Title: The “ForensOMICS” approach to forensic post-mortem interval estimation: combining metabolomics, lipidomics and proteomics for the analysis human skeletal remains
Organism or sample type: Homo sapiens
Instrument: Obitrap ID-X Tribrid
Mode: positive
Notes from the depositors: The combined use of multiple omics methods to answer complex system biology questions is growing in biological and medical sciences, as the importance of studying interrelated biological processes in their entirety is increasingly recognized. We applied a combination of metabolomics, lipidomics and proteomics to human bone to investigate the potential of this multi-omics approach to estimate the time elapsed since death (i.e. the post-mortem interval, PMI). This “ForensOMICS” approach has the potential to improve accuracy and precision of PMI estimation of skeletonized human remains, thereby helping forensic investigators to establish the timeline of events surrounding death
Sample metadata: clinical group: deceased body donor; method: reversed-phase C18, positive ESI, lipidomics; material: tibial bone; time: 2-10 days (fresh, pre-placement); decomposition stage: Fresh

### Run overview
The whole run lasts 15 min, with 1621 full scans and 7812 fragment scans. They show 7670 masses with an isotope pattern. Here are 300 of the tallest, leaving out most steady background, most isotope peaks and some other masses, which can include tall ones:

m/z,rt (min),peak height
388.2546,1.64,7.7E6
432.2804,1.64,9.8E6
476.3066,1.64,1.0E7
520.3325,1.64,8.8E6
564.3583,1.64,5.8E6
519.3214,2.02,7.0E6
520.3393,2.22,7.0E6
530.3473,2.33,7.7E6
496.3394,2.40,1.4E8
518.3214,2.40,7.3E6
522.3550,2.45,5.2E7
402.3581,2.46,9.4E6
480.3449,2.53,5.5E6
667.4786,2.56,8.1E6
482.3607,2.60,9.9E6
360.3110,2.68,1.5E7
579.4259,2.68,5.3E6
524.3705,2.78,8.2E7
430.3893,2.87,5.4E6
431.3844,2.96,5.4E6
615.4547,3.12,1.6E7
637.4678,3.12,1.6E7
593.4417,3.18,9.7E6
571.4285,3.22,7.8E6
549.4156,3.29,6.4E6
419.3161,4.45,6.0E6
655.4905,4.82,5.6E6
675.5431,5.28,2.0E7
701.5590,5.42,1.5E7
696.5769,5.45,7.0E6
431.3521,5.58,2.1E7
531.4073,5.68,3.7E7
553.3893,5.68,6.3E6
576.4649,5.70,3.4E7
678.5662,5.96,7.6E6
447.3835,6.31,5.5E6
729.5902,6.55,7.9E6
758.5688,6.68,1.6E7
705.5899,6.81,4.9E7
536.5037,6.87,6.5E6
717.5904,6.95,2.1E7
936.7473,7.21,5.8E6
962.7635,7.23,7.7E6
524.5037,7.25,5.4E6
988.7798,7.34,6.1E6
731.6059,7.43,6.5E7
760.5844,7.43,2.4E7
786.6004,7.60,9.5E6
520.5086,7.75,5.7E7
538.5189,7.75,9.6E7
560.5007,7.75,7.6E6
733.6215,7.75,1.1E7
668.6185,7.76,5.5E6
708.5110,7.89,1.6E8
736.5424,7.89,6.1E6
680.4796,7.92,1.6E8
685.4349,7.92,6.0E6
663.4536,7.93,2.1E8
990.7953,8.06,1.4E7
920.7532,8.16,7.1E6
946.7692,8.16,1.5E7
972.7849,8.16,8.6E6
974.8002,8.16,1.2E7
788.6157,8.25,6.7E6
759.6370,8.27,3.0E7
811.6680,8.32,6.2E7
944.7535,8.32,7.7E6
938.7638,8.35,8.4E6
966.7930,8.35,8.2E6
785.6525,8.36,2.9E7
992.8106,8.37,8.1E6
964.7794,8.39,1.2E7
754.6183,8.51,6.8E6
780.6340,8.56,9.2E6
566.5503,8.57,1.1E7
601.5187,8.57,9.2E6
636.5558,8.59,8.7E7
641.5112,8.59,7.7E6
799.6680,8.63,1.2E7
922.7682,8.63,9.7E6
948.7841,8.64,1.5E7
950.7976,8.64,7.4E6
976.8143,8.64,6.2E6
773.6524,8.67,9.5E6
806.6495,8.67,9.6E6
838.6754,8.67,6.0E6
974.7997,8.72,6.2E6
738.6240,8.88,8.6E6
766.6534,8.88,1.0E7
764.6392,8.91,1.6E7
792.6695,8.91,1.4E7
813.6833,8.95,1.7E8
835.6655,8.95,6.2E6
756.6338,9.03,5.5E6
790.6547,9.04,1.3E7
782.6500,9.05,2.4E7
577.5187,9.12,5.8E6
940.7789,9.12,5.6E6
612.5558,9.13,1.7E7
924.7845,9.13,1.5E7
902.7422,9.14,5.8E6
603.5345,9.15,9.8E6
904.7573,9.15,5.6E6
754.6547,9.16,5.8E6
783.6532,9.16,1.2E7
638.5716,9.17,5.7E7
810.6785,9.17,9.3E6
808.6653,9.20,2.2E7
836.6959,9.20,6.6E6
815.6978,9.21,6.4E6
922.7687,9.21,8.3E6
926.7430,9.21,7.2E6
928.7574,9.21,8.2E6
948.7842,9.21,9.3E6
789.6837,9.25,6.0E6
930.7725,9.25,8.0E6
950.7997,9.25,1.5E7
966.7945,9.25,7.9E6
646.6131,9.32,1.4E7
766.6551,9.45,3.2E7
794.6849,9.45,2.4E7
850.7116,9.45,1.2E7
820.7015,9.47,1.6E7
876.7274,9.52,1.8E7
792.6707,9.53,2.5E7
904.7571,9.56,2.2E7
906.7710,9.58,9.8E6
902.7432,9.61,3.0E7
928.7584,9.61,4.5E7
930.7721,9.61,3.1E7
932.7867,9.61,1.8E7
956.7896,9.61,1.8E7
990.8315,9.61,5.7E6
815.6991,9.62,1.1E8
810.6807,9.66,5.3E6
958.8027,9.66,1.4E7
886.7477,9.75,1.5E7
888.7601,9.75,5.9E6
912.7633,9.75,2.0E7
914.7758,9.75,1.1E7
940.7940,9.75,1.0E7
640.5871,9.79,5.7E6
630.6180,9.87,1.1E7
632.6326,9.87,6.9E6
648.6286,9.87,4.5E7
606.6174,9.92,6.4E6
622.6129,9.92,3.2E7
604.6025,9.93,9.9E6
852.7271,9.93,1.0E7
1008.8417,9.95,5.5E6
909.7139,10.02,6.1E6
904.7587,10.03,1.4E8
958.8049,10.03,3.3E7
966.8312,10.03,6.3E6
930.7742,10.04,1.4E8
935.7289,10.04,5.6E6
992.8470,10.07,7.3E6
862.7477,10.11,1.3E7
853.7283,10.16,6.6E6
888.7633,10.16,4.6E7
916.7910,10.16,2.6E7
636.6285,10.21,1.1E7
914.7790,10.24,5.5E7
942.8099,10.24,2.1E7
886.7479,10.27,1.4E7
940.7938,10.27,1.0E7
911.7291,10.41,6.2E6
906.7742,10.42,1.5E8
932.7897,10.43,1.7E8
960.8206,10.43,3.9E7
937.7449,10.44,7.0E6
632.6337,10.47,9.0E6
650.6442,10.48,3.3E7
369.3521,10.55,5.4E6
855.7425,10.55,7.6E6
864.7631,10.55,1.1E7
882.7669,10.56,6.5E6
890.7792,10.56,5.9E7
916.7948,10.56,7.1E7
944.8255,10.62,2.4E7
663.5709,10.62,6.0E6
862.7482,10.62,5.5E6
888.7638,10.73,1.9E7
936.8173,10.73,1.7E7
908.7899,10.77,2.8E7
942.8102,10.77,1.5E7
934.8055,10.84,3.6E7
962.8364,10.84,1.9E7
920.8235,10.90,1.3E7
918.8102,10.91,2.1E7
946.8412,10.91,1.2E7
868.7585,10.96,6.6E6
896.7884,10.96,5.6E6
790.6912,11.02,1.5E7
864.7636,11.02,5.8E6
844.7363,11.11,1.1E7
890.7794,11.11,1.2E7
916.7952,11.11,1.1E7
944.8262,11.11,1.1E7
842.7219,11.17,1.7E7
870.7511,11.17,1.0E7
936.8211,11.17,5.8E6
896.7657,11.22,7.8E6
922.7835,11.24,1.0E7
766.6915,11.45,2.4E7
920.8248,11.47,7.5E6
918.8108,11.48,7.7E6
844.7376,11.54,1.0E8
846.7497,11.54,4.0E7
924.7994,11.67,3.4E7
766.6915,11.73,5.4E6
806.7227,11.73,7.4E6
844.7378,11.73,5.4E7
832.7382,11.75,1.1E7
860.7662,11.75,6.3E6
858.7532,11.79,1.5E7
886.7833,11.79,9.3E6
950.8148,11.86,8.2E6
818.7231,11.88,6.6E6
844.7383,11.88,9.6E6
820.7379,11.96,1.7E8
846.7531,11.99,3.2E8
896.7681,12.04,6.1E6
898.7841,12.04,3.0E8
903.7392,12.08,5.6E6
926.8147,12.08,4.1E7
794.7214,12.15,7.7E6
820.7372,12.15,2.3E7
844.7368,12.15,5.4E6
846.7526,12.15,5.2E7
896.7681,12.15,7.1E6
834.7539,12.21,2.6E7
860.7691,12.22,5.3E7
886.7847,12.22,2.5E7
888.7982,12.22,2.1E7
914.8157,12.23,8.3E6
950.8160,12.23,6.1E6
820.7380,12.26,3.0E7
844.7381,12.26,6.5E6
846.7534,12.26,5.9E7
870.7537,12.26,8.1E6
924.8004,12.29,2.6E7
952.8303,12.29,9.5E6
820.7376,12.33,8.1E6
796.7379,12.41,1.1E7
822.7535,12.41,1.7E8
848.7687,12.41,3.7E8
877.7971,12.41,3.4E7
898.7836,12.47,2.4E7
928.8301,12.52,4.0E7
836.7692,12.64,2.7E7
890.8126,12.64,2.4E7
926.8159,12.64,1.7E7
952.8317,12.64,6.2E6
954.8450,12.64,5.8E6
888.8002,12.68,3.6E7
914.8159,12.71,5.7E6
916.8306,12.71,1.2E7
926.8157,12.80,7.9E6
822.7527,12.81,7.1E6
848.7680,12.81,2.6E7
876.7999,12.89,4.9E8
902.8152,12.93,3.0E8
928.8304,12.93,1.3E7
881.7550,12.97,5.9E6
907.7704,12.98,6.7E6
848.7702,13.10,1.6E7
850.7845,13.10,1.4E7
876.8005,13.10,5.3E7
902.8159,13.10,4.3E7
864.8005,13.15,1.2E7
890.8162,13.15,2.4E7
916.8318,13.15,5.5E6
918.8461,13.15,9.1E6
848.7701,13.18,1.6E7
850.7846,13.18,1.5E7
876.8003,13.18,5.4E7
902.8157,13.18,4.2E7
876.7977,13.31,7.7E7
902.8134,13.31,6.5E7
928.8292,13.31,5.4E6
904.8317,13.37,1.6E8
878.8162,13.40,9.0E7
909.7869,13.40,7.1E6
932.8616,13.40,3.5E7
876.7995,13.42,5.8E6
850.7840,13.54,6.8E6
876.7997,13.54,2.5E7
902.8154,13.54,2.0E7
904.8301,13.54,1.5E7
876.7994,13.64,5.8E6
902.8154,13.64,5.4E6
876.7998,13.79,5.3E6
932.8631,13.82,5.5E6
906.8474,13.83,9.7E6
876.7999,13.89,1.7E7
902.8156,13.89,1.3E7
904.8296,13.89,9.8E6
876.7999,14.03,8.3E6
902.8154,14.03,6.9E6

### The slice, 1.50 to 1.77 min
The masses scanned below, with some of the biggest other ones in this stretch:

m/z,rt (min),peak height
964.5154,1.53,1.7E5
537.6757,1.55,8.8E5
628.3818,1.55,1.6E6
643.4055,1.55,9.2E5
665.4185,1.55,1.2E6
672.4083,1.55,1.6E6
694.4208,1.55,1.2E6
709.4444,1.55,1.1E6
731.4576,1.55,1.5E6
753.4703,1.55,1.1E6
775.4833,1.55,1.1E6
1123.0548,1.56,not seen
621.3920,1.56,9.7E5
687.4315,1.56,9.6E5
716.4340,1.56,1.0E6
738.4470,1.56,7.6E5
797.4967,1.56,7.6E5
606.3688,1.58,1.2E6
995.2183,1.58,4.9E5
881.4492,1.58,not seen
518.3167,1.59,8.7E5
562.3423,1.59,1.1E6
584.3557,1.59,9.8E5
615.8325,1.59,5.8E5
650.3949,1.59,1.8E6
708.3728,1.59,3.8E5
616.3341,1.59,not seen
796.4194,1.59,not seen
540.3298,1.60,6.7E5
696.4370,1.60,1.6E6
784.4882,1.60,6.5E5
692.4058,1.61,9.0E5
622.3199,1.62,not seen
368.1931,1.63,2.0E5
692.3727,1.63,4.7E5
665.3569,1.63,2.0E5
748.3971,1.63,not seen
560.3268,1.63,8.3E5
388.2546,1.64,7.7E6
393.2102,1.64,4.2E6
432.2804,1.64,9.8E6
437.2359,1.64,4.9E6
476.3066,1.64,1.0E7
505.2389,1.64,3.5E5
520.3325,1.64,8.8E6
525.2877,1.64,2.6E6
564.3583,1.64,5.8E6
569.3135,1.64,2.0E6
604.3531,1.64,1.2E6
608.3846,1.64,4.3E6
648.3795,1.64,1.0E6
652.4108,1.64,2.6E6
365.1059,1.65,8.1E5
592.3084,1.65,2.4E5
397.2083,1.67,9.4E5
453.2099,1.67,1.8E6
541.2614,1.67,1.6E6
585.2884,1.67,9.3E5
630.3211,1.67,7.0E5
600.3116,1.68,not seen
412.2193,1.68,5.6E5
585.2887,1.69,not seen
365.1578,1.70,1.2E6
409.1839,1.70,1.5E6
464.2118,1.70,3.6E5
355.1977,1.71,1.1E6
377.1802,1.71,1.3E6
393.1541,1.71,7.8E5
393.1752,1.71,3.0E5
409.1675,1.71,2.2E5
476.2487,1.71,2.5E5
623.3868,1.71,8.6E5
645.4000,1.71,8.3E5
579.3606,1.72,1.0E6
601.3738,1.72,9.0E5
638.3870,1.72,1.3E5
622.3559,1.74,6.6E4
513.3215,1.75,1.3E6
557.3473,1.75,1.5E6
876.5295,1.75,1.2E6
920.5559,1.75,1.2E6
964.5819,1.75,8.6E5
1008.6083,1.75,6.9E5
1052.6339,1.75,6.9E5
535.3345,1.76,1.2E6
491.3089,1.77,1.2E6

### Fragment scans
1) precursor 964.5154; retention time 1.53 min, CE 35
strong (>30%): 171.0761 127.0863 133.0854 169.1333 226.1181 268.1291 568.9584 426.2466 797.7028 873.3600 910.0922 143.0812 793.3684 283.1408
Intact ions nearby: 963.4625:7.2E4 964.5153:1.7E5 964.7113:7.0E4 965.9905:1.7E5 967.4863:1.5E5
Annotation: Small ions: 171.0761 C7H11N2O3+, 169.1333 C9H17N2O+, 143.0812 C6H11N2O2+, 133.0854 C6H13O3+, 127.0863 C6H11N2O+. Formula: undetermined. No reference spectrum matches.

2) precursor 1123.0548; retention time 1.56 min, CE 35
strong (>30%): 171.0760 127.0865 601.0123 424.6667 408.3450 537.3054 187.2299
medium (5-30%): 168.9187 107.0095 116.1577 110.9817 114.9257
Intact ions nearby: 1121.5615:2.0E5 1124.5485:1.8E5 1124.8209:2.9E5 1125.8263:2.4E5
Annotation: Small ions: 171.0760 C7H11N2O3+, 127.0865 C6H11N2O+. Formula: undetermined. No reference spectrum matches.

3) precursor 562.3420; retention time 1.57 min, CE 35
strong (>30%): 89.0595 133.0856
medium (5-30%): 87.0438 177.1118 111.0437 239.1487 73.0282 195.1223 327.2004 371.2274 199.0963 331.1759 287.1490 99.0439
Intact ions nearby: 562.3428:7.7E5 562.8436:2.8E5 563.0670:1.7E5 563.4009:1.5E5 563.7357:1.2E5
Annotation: Ion C24H52NO13+, likely [M+NH4]+ of C24H48O13; structure open. A better scan would help confirm this. (p = 0.87).
Chance of each structure for C24H48O13 [M+NH4]+:
  33% COC(=O)CCOCCOCCOCCOCCOCCOCCOCCOCCOCCOCCO
  3% O=C(O)CCCOCCOCCOCCOCCOCCOCCOCCOCCOCCOCCO (in silico)
  64% none of these
Fragment ions:
  371.2274 C16H35O9+
  327.2004 C14H31O8+
  287.1490 C14H23O6+
  239.1487 C10H23O6+
  199.0963 C10H15O4+
  195.1223 C8H19O5+
  177.1118 C8H17O4+
  133.0856 C6H13O3+
  111.0437 C6H7O2+
  99.0439 C5H7O2+
  89.0595 C4H9O2+
  87.0438 C4H7O2+
  73.0282 C3H5O2+

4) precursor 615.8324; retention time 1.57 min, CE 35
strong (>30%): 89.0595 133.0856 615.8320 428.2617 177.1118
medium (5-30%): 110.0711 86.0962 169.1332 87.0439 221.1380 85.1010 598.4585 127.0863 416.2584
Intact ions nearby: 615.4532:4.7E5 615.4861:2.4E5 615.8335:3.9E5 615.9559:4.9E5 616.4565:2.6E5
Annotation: Small ions: 169.1332 C9H17N2O+, 133.0856 C6H13O3+, 127.0863 C6H11N2O+, 110.0711 C5H8N3+, 89.0595 C4H9O2+, 87.0439 C4H7O2+, 86.0962 C5H12N+, 85.1010 C6H13+. Formula: undetermined. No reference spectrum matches. The spectrum may be mixed.

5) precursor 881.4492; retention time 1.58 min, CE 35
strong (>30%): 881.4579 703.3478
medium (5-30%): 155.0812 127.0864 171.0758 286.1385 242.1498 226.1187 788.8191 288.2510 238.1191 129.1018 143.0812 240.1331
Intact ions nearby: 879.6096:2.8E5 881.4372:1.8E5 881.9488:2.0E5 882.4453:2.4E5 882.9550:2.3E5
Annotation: Small ions: 171.0758 C7H11N2O3+, 155.0812 C7H11N2O2+, 143.0812 C6H11N2O2+, 129.1018 C6H13N2O+, 127.0864 C6H11N2O+. Formula: undetermined. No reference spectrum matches.

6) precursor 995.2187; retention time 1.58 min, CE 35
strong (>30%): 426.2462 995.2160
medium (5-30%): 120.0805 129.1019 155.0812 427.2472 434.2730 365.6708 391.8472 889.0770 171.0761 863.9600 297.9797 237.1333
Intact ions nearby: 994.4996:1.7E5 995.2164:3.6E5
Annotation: Small ions: 171.0761 C7H11N2O3+, 155.0812 C7H11N2O2+, 129.1019 C6H13N2O+, 120.0805 C8H10N+. Formula: undetermined. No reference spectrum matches.

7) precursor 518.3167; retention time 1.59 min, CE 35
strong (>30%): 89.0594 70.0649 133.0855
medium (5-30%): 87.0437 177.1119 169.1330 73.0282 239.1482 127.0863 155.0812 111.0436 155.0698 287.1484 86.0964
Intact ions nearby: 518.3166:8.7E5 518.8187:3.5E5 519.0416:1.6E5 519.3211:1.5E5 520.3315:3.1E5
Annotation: Ion formula probably C22H48NO12+. A better scan would help confirm this. (p = 0.84).
Fragment ions:
  239.1482 C10H23O6+
  177.1119 C8H17O4+
  155.0698 C8H11O3+
  133.0855 C6H13O3+
  111.0436 C6H7O2+
  89.0594 C4H9O2+
  87.0437 C4H7O2+
  73.0282 C3H5O2+

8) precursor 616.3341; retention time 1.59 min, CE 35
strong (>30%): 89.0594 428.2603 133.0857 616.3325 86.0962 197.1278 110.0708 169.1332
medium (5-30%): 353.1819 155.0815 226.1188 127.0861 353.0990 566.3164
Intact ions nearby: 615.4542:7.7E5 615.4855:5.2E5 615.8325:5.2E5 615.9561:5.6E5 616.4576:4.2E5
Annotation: Small ions: 169.1332 C9H17N2O+, 155.0815 C7H11N2O2+, 133.0857 C6H13O3+, 127.0861 C6H11N2O+, 110.0708 C5H8N3+, 89.0594 C4H9O2+, 86.0962 C5H12N+. Formula: undetermined. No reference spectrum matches.

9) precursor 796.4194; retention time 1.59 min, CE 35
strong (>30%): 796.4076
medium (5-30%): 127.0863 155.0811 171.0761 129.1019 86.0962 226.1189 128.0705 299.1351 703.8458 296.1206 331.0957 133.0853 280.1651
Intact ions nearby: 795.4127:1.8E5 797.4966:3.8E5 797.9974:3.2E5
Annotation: Small ions: 171.0761 C7H11N2O3+, 155.0811 C7H11N2O2+, 133.0853 C6H13O3+, 129.1019 C6H13N2O+, 128.0705 C6H10NO2+, 127.0863 C6H11N2O+, 86.0962 C5H12N+. Formula: undetermined. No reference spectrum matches.

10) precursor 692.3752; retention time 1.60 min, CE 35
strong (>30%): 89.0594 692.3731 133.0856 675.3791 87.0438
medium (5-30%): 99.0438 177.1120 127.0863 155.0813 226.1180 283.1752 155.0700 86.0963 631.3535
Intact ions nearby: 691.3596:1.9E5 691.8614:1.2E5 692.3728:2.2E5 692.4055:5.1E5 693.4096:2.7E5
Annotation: Small ions: 155.0813 C7H11N2O2+, 155.0700 C8H11O3+, 133.0856 C6H13O3+, 127.0863 C6H11N2O+, 99.0438 C5H7O2+, 89.0594 C4H9O2+, 87.0438 C4H7O2+, 86.0963 C5H12N+. Formula: undetermined. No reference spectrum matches. The spectrum may be mixed.

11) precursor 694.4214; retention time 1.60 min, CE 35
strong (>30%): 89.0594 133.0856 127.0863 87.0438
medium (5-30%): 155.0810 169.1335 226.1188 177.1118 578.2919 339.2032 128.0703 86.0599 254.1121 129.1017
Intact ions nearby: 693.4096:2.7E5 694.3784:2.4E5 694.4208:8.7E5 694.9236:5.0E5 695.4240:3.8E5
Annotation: Ion formula probably C30H64NO16+. The call may need more than this one scan. (p = 0.59) The spectrum may be mixed.
Fragment ions:
  339.2032 C18H29NO5+•
  226.1188 C12H18O4+•
  177.1118 C8H17O4+
  133.0856 C6H13O3+
  89.0594 C4H9O2+
  87.0438 C4H7O2+

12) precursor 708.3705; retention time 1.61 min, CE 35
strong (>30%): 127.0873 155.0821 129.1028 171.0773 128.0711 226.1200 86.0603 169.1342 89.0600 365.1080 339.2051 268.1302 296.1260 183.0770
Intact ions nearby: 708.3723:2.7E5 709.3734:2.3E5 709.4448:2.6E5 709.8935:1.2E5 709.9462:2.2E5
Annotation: Small ions: 89.0600 C4H9O2+, 86.0603 C4H8NO+. Formula: undetermined. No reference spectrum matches.

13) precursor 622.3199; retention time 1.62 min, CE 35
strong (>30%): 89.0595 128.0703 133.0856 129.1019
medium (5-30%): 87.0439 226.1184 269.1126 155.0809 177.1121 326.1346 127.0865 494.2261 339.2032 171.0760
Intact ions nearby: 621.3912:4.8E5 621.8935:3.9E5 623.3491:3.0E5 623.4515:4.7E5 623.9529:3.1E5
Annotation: Small ions: 171.0760 C7H11N2O3+, 155.0809 C7H11N2O2+, 133.0856 C6H13O3+, 129.1019 C6H13N2O+, 128.0703 C6H10NO2+, 127.0865 C6H11N2O+, 89.0595 C4H9O2+, 87.0439 C4H7O2+. Formula: undetermined. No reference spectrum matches.

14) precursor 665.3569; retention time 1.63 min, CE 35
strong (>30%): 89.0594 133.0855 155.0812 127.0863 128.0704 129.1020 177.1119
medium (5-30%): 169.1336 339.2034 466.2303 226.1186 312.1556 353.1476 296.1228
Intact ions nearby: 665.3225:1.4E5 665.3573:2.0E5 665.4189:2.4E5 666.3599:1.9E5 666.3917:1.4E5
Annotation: Small ions: 169.1336 C9H17N2O+, 155.0812 C7H11N2O2+, 133.0855 C6H13O3+, 129.1020 C6H13N2O+, 128.0704 C6H10NO2+, 127.0863 C6H11N2O+, 89.0594 C4H9O2+. Formula: undetermined. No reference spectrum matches. The spectrum may be mixed.

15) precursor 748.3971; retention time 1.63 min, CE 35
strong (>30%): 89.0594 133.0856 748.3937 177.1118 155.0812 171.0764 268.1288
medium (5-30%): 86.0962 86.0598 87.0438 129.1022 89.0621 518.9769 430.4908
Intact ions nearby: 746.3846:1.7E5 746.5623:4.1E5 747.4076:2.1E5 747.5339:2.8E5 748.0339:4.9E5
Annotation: Small ions: 171.0764 C7H11N2O3+, 155.0812 C7H11N2O2+, 133.0856 C6H13O3+, 129.1022 C6H13N2O+, 89.0594 C4H9O2+, 87.0438 C4H7O2+, 86.0962 C5H12N+, 86.0598 C4H8NO+. Formula: undetermined. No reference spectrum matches.

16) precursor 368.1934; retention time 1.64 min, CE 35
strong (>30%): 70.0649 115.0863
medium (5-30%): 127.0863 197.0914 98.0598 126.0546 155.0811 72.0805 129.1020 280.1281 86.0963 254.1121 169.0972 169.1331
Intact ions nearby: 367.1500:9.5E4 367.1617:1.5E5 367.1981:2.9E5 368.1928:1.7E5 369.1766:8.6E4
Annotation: Ion C16H26N5O5+, likely [M+H]+ of C16H25N5O5; structure open. (p = 0.88). Likely class: Polypeptides.
Chance of each structure for C16H25N5O5 [M+H]+:
  20% CC(NC(=O)C1CCCN1C=O)C(=O)NCC(=O)N1CCCC1C(N)=O (in silico)
  80% none of these
Fragment ions:
  280.1281 C13H18N3O4+
  254.1121 C11H16N3O4+
  197.0914 C9H13N2O3+
  169.1331 C9H17N2O+
  169.0972 C8H13N2O2+
  155.0811 C7H11N2O2+
  129.1020 C6H13N2O+
  127.0863 C6H11N2O+
  126.0546 C6H8NO2+
  115.0863 C5H11N2O+
  98.0598 C5H8NO+
  86.0963 C5H12N+
  72.0805 C4H10N+
  70.0649 C4H8N+

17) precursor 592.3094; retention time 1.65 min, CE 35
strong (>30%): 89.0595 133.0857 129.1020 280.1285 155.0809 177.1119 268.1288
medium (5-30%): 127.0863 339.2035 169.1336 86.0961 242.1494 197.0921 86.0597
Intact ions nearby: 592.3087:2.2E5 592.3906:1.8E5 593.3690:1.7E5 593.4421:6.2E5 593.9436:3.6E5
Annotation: Small ions: 169.1336 C9H17N2O+, 155.0809 C7H11N2O2+, 133.0857 C6H13O3+, 129.1020 C6H13N2O+, 127.0863 C6H11N2O+, 89.0595 C4H9O2+, 86.0961 C5H12N+, 86.0597 C4H8NO+. Formula: undetermined. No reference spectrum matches. The spectrum may be mixed.

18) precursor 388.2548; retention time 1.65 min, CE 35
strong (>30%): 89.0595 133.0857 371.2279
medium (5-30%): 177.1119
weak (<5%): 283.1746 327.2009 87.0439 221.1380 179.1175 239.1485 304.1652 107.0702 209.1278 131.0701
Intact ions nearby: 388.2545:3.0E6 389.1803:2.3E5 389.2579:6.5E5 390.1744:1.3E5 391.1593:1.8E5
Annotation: Tentatively Octaethylene glycol, OCCOCCOCCOCCOCCOCCOCCOCCO (C16H34O9, [M+NH4]+). (p = 0.51). Likely class: Organooxygen compounds.
Chance of each structure for C16H34O9 [M+NH4]+:
  51% Octaethylene glycol, OCCOCCOCCOCCOCCOCCOCCOCCO
  49% none of these
Fragment ions:
  371.2279 C16H35O9+
  283.1746 C12H27O7+
  177.1119 C8H17O4+
  133.0857 C6H13O3+
  89.0595 C4H9O2+

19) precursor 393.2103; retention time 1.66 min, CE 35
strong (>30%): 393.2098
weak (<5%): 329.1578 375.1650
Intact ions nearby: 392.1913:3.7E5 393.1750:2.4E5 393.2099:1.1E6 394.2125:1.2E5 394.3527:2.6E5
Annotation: Comes out with scan 18, and the two masses fit one molecule, C16H34O9, as [M+NH4]+ there and [M+Na]+ here. The ion is then C16H34NaO9+.

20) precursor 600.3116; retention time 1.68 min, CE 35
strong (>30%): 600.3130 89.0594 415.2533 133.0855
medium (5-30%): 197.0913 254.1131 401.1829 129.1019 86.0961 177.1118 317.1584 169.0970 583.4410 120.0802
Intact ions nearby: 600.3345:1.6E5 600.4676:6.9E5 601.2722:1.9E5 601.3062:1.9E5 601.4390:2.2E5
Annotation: Small ions: 169.0970 C8H13N2O2+, 133.0855 C6H13O3+, 129.1019 C6H13N2O+, 120.0802 C8H10N+, 89.0594 C4H9O2+, 86.0961 C5H12N+. Candidate ion formulas, none certain: C28H46N3O11+, score 0.29. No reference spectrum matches.

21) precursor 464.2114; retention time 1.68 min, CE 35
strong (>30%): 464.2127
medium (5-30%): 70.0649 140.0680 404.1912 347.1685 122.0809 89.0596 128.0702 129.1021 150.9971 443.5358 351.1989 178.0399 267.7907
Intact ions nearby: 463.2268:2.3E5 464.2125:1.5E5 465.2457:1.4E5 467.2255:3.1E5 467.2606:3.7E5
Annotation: Small ions: 129.1021 C6H13N2O+, 128.0702 C6H10NO2+, 122.0809 C4H12NO3+, 89.0596 C4H9O2+, 70.0649 C4H8N+. Formula: undetermined. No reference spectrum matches.

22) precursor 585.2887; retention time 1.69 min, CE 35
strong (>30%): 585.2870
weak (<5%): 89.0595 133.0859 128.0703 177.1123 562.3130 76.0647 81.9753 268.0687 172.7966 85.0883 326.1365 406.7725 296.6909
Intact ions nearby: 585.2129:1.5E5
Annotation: Ion formula probably C24H50KO13+. A better scan would help confirm this.

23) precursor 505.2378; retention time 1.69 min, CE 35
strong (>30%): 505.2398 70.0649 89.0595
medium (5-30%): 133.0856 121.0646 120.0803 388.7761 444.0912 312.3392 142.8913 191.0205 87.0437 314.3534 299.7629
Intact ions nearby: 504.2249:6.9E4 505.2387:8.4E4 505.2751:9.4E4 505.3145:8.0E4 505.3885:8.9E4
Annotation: Small ions: 133.0856 C6H13O3+, 121.0646 C8H9O+, 120.0803 C8H10N+, 89.0595 C4H9O2+, 87.0437 C4H7O2+, 70.0649 C4H8N+. Formula: undetermined. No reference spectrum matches. The spectrum may be mixed.

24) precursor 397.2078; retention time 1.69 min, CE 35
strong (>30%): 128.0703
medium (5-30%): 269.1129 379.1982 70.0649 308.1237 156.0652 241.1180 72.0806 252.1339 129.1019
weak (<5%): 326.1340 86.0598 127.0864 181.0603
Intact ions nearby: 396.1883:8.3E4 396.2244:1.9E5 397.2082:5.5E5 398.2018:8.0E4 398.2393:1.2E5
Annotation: Ion formula probably C18H29N4O6+. (p = 0.66).
Fragment ions:
  326.1340 C14H20N3O6+
  308.1237 C14H18N3O5+
  269.1129 C12H17N2O5+
  252.1339 C12H18N3O3+
  241.1180 C11H17N2O4+
  156.0652 C7H10NO3+
  129.1019 C6H13N2O+
  128.0703 C6H10NO2+
  86.0598 C4H8NO+
  72.0806 C4H10N+
  70.0649 C4H8N+

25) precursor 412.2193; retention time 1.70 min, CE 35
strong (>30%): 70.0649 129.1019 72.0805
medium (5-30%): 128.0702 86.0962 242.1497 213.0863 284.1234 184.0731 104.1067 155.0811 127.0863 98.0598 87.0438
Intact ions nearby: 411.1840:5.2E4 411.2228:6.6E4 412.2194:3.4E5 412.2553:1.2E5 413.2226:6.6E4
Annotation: Small ions: 155.0811 C7H11N2O2+, 129.1019 C6H13N2O+, 128.0702 C6H10NO2+, 127.0863 C6H11N2O+, 104.1067 C5H14NO+, 98.0598 C5H8NO+, 87.0438 C4H7O2+, 86.0962 C5H12N+, 72.0805 C4H10N+, 70.0649 C4H8N+. Candidate ion formulas, none certain: C18H30N5O6+, score 0.17. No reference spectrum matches.

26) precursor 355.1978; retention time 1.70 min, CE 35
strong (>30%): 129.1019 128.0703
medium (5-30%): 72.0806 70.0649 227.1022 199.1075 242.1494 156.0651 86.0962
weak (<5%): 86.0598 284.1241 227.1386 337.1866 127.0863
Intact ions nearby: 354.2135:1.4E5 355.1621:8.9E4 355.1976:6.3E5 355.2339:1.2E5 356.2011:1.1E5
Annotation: Ion formula probably C16H27N4O5+. This ion alone may not settle the call. (p = 0.74).
Fragment ions:
  284.1241 C12H18N3O5+
  242.1494 C11H20N3O3+
  227.1022 C10H15N2O4+
  199.1075 C9H15N2O3+
  156.0651 C7H10NO3+
  129.1019 C6H13N2O+
  128.0703 C6H10NO2+
  86.0962 C5H12N+
  86.0598 C4H8NO+
  72.0806 C4H10N+
  70.0649 C4H8N+

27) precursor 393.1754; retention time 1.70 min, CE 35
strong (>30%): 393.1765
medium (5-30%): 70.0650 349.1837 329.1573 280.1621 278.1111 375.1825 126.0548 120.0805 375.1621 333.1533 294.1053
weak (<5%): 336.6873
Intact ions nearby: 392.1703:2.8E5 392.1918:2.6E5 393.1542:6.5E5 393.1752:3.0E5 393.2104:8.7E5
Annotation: Ion formula probably C18H25N4O6+. A better scan would help confirm this. The spectrum may be mixed.

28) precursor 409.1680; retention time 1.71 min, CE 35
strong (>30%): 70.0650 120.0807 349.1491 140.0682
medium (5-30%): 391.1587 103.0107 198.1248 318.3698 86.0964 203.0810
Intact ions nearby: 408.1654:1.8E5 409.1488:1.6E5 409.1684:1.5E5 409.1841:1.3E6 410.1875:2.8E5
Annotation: Small ions: 120.0807 C8H10N+, 86.0964 C5H12N+, 70.0650 C4H8N+. Candidate ion formulas, none certain: C16H26N4NaO7+, score 0.12. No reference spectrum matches. The spectrum may be mixed.

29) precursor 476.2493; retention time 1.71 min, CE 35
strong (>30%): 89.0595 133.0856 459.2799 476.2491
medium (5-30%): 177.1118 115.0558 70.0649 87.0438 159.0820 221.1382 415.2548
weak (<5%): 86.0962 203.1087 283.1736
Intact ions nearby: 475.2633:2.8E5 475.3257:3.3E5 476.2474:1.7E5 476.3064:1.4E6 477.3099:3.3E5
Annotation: Ion formula probably C23H34N5O6+. The call may need more than this one scan. (p = 0.62) The spectrum may be mixed.
Fragment ions:
  476.2491 precursor
  87.0438 C4H7O2+
  86.0962 C5H12N+
  70.0649 C4H8N+

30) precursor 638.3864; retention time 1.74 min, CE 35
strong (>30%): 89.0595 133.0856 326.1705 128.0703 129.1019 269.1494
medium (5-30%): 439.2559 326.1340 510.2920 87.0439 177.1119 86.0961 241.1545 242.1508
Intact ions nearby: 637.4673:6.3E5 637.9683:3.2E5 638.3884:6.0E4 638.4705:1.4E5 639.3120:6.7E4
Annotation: Small ions: 133.0856 C6H13O3+, 129.1019 C6H13N2O+, 128.0703 C6H10NO2+, 89.0595 C4H9O2+, 87.0439 C4H7O2+, 86.0961 C5H12N+. Candidate ion formulas, none certain: C29H56N3O12+, score 0.08. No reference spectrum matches. The spectrum may be mixed.

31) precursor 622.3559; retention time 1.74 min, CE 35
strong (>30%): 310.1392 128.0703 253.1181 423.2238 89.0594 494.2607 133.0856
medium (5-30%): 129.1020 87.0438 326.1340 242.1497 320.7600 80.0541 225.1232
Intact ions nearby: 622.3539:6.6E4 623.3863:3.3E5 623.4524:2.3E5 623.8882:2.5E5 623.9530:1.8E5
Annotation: Small ions: 133.0856 C6H13O3+, 129.1020 C6H13N2O+, 128.0703 C6H10NO2+, 89.0594 C4H9O2+, 87.0438 C4H7O2+. Formula: undetermined. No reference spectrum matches.

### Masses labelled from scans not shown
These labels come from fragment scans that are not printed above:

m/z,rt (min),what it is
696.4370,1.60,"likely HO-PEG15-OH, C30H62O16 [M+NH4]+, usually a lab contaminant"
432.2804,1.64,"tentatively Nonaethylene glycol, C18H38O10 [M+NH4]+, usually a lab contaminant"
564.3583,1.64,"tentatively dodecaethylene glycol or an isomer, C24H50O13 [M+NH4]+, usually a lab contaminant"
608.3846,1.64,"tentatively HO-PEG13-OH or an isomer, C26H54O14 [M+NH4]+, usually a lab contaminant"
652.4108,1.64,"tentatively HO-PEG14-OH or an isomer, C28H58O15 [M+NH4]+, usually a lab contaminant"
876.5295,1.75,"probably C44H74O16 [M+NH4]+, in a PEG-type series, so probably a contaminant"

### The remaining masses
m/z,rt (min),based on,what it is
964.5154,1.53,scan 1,unlabelled
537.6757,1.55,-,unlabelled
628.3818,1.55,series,"likely a PEG-type polymer or detergent, in a series with steps of C2H4O"
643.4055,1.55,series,"likely a PEG-type polymer or detergent, in a series with steps of C2H4O"
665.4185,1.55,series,"likely a PEG-type polymer or detergent, in a series with steps of C2H4O"
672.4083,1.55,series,"likely a PEG-type polymer or detergent, in a series with steps of C2H4O"
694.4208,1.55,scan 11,"tentatively C30H64NO16+ (the spectrum may be mixed), in a PEG-type series, so probably a contaminant"
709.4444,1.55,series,"likely a PEG-type polymer or detergent, in a series with steps of C2H4O"
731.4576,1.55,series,"likely a PEG-type polymer or detergent, in a series with steps of C2H4O"
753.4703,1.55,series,"likely a PEG-type polymer or detergent, in a series with steps of C2H4O"
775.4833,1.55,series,"likely a PEG-type polymer or detergent, in a series with steps of C2H4O"
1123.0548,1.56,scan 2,unlabelled
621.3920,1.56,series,"likely a PEG-type polymer or detergent, in a series with steps of C2H4O"
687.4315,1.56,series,"likely a PEG-type polymer or detergent, in a series with steps of C2H4O"
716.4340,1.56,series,"likely a PEG-type polymer or detergent, in a series with steps of C2H4O"
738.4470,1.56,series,"likely a PEG-type polymer or detergent, in a series with steps of C2H4O"
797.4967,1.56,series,"likely a PEG-type polymer or detergent, in a series with steps of C2H4O"
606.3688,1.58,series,"likely a PEG-type polymer or detergent, in a series with steps of C2H4O"
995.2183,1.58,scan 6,unlabelled
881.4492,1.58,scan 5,unlabelled
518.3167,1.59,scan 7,"tentatively C22H48NO12+, in a PEG-type series, so probably a contaminant"
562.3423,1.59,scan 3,"probably C24H48O13 [M+NH4]+, in a PEG-type series, so probably a contaminant"
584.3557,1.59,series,"likely a PEG-type polymer or detergent, in a series with steps of C2H4O"
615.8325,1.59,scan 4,unlabelled
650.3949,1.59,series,"likely a PEG-type polymer or detergent, in a series with steps of C2H4O"
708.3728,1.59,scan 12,unlabelled
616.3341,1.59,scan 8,unlabelled
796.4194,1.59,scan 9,unlabelled
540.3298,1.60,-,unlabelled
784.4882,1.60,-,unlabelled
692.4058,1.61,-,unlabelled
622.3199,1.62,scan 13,unlabelled
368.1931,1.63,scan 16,probably C16H25N5O5 [M+H]+
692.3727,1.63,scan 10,unlabelled
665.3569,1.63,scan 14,unlabelled
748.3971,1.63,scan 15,unlabelled
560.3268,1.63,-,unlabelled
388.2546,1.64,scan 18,"tentatively Octaethylene glycol, C16H34O9 [M+NH4]+, usually a lab contaminant"
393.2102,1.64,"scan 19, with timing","probably [M+Na]+ of the molecule that gives 388.2546 (tentatively Octaethylene glycol), usually a lab contaminant"
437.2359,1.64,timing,"probably [M+Na]+ of the molecule that gives 432.2804 (tentatively Nonaethylene glycol), usually a lab contaminant"
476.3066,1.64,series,"likely a PEG-type polymer or detergent, in a series with steps of C2H4O"
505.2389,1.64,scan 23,unlabelled
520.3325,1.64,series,"likely a PEG-type polymer or detergent, in a series with steps of C2H4O"
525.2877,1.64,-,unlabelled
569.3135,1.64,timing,"probably [M+Na]+ of the molecule that gives 564.3583 (tentatively dodecaethylene glycol or an isomer), usually a lab contaminant"
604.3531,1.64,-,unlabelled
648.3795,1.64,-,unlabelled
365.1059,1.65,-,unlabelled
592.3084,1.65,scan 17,unlabelled
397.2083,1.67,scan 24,tentatively C18H29N4O6+
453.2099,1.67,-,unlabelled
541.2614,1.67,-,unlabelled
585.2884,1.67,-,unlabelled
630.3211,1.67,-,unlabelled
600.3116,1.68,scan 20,unlabelled
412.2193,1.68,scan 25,unlabelled
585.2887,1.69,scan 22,"tentatively C24H50KO13+ (not in the survey scan, so doubtful)"
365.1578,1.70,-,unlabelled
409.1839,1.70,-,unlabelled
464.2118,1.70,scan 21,unlabelled
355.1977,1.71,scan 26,"tentatively C16H27N4O5+, which with 377.1802 and 393.1541 fits [M+H]+ of C16H26N4O5"
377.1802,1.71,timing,probably [M+Na]+ of the molecule that gives 355.1977 (tentatively C16H26N4O5)
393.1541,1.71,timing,probably [M+K]+ of the molecule that gives 355.1977 (tentatively C16H26N4O5)
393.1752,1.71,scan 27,tentatively C18H25N4O6+ (the spectrum may be mixed)
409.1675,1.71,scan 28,unlabelled
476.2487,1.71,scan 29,tentatively C23H34N5O6+ (the spectrum may be mixed)
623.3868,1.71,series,"likely a PEG-type polymer or detergent, in a series with steps of C2H4O"
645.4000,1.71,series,"likely a PEG-type polymer or detergent, in a series with steps of C2H4O"
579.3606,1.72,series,"likely a PEG-type polymer or detergent, in a series with steps of C2H4O"
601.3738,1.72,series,"likely a PEG-type polymer or detergent, in a series with steps of C2H4O"
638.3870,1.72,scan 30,unlabelled
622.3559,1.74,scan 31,unlabelled
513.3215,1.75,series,"likely a PEG-type polymer or detergent, in a series with steps of C2H4O"
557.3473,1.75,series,"likely a PEG-type polymer or detergent, in a series with steps of C2H4O"
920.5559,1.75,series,"likely a PEG-type polymer or detergent, in a series with steps of C2H4O"
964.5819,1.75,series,"likely a PEG-type polymer or detergent, in a series with steps of C2H4O"
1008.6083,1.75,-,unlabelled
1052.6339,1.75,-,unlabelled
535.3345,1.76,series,"likely a PEG-type polymer or detergent, in a series with steps of C2H4O"
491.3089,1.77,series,"likely a PEG-type polymer or detergent, in a series with steps of C2H4O"

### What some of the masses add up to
- At 1.64 min, 2 masses probably come from one molecule, tentatively Octaethylene glycol (C16H34O9), usually a lab contaminant: 388.2546 [M+NH4]+ and 393.2102 [M+Na]+.
- At 1.64 min, 2 masses probably come from one molecule, tentatively Nonaethylene glycol (C18H38O10), usually a lab contaminant: 432.2804 [M+NH4]+ and 437.2359 [M+Na]+.
- At 1.64 min, 2 masses probably come from one molecule, tentatively dodecaethylene glycol or an isomer (C24H50O13), usually a lab contaminant: 564.3583 [M+NH4]+ and 569.3135 [M+Na]+.
- At 1.71 min, 3 masses probably come from one molecule, C16H26N4O5: 355.1977 [M+H]+, 377.1802 [M+Na]+ and 393.1541 [M+K]+.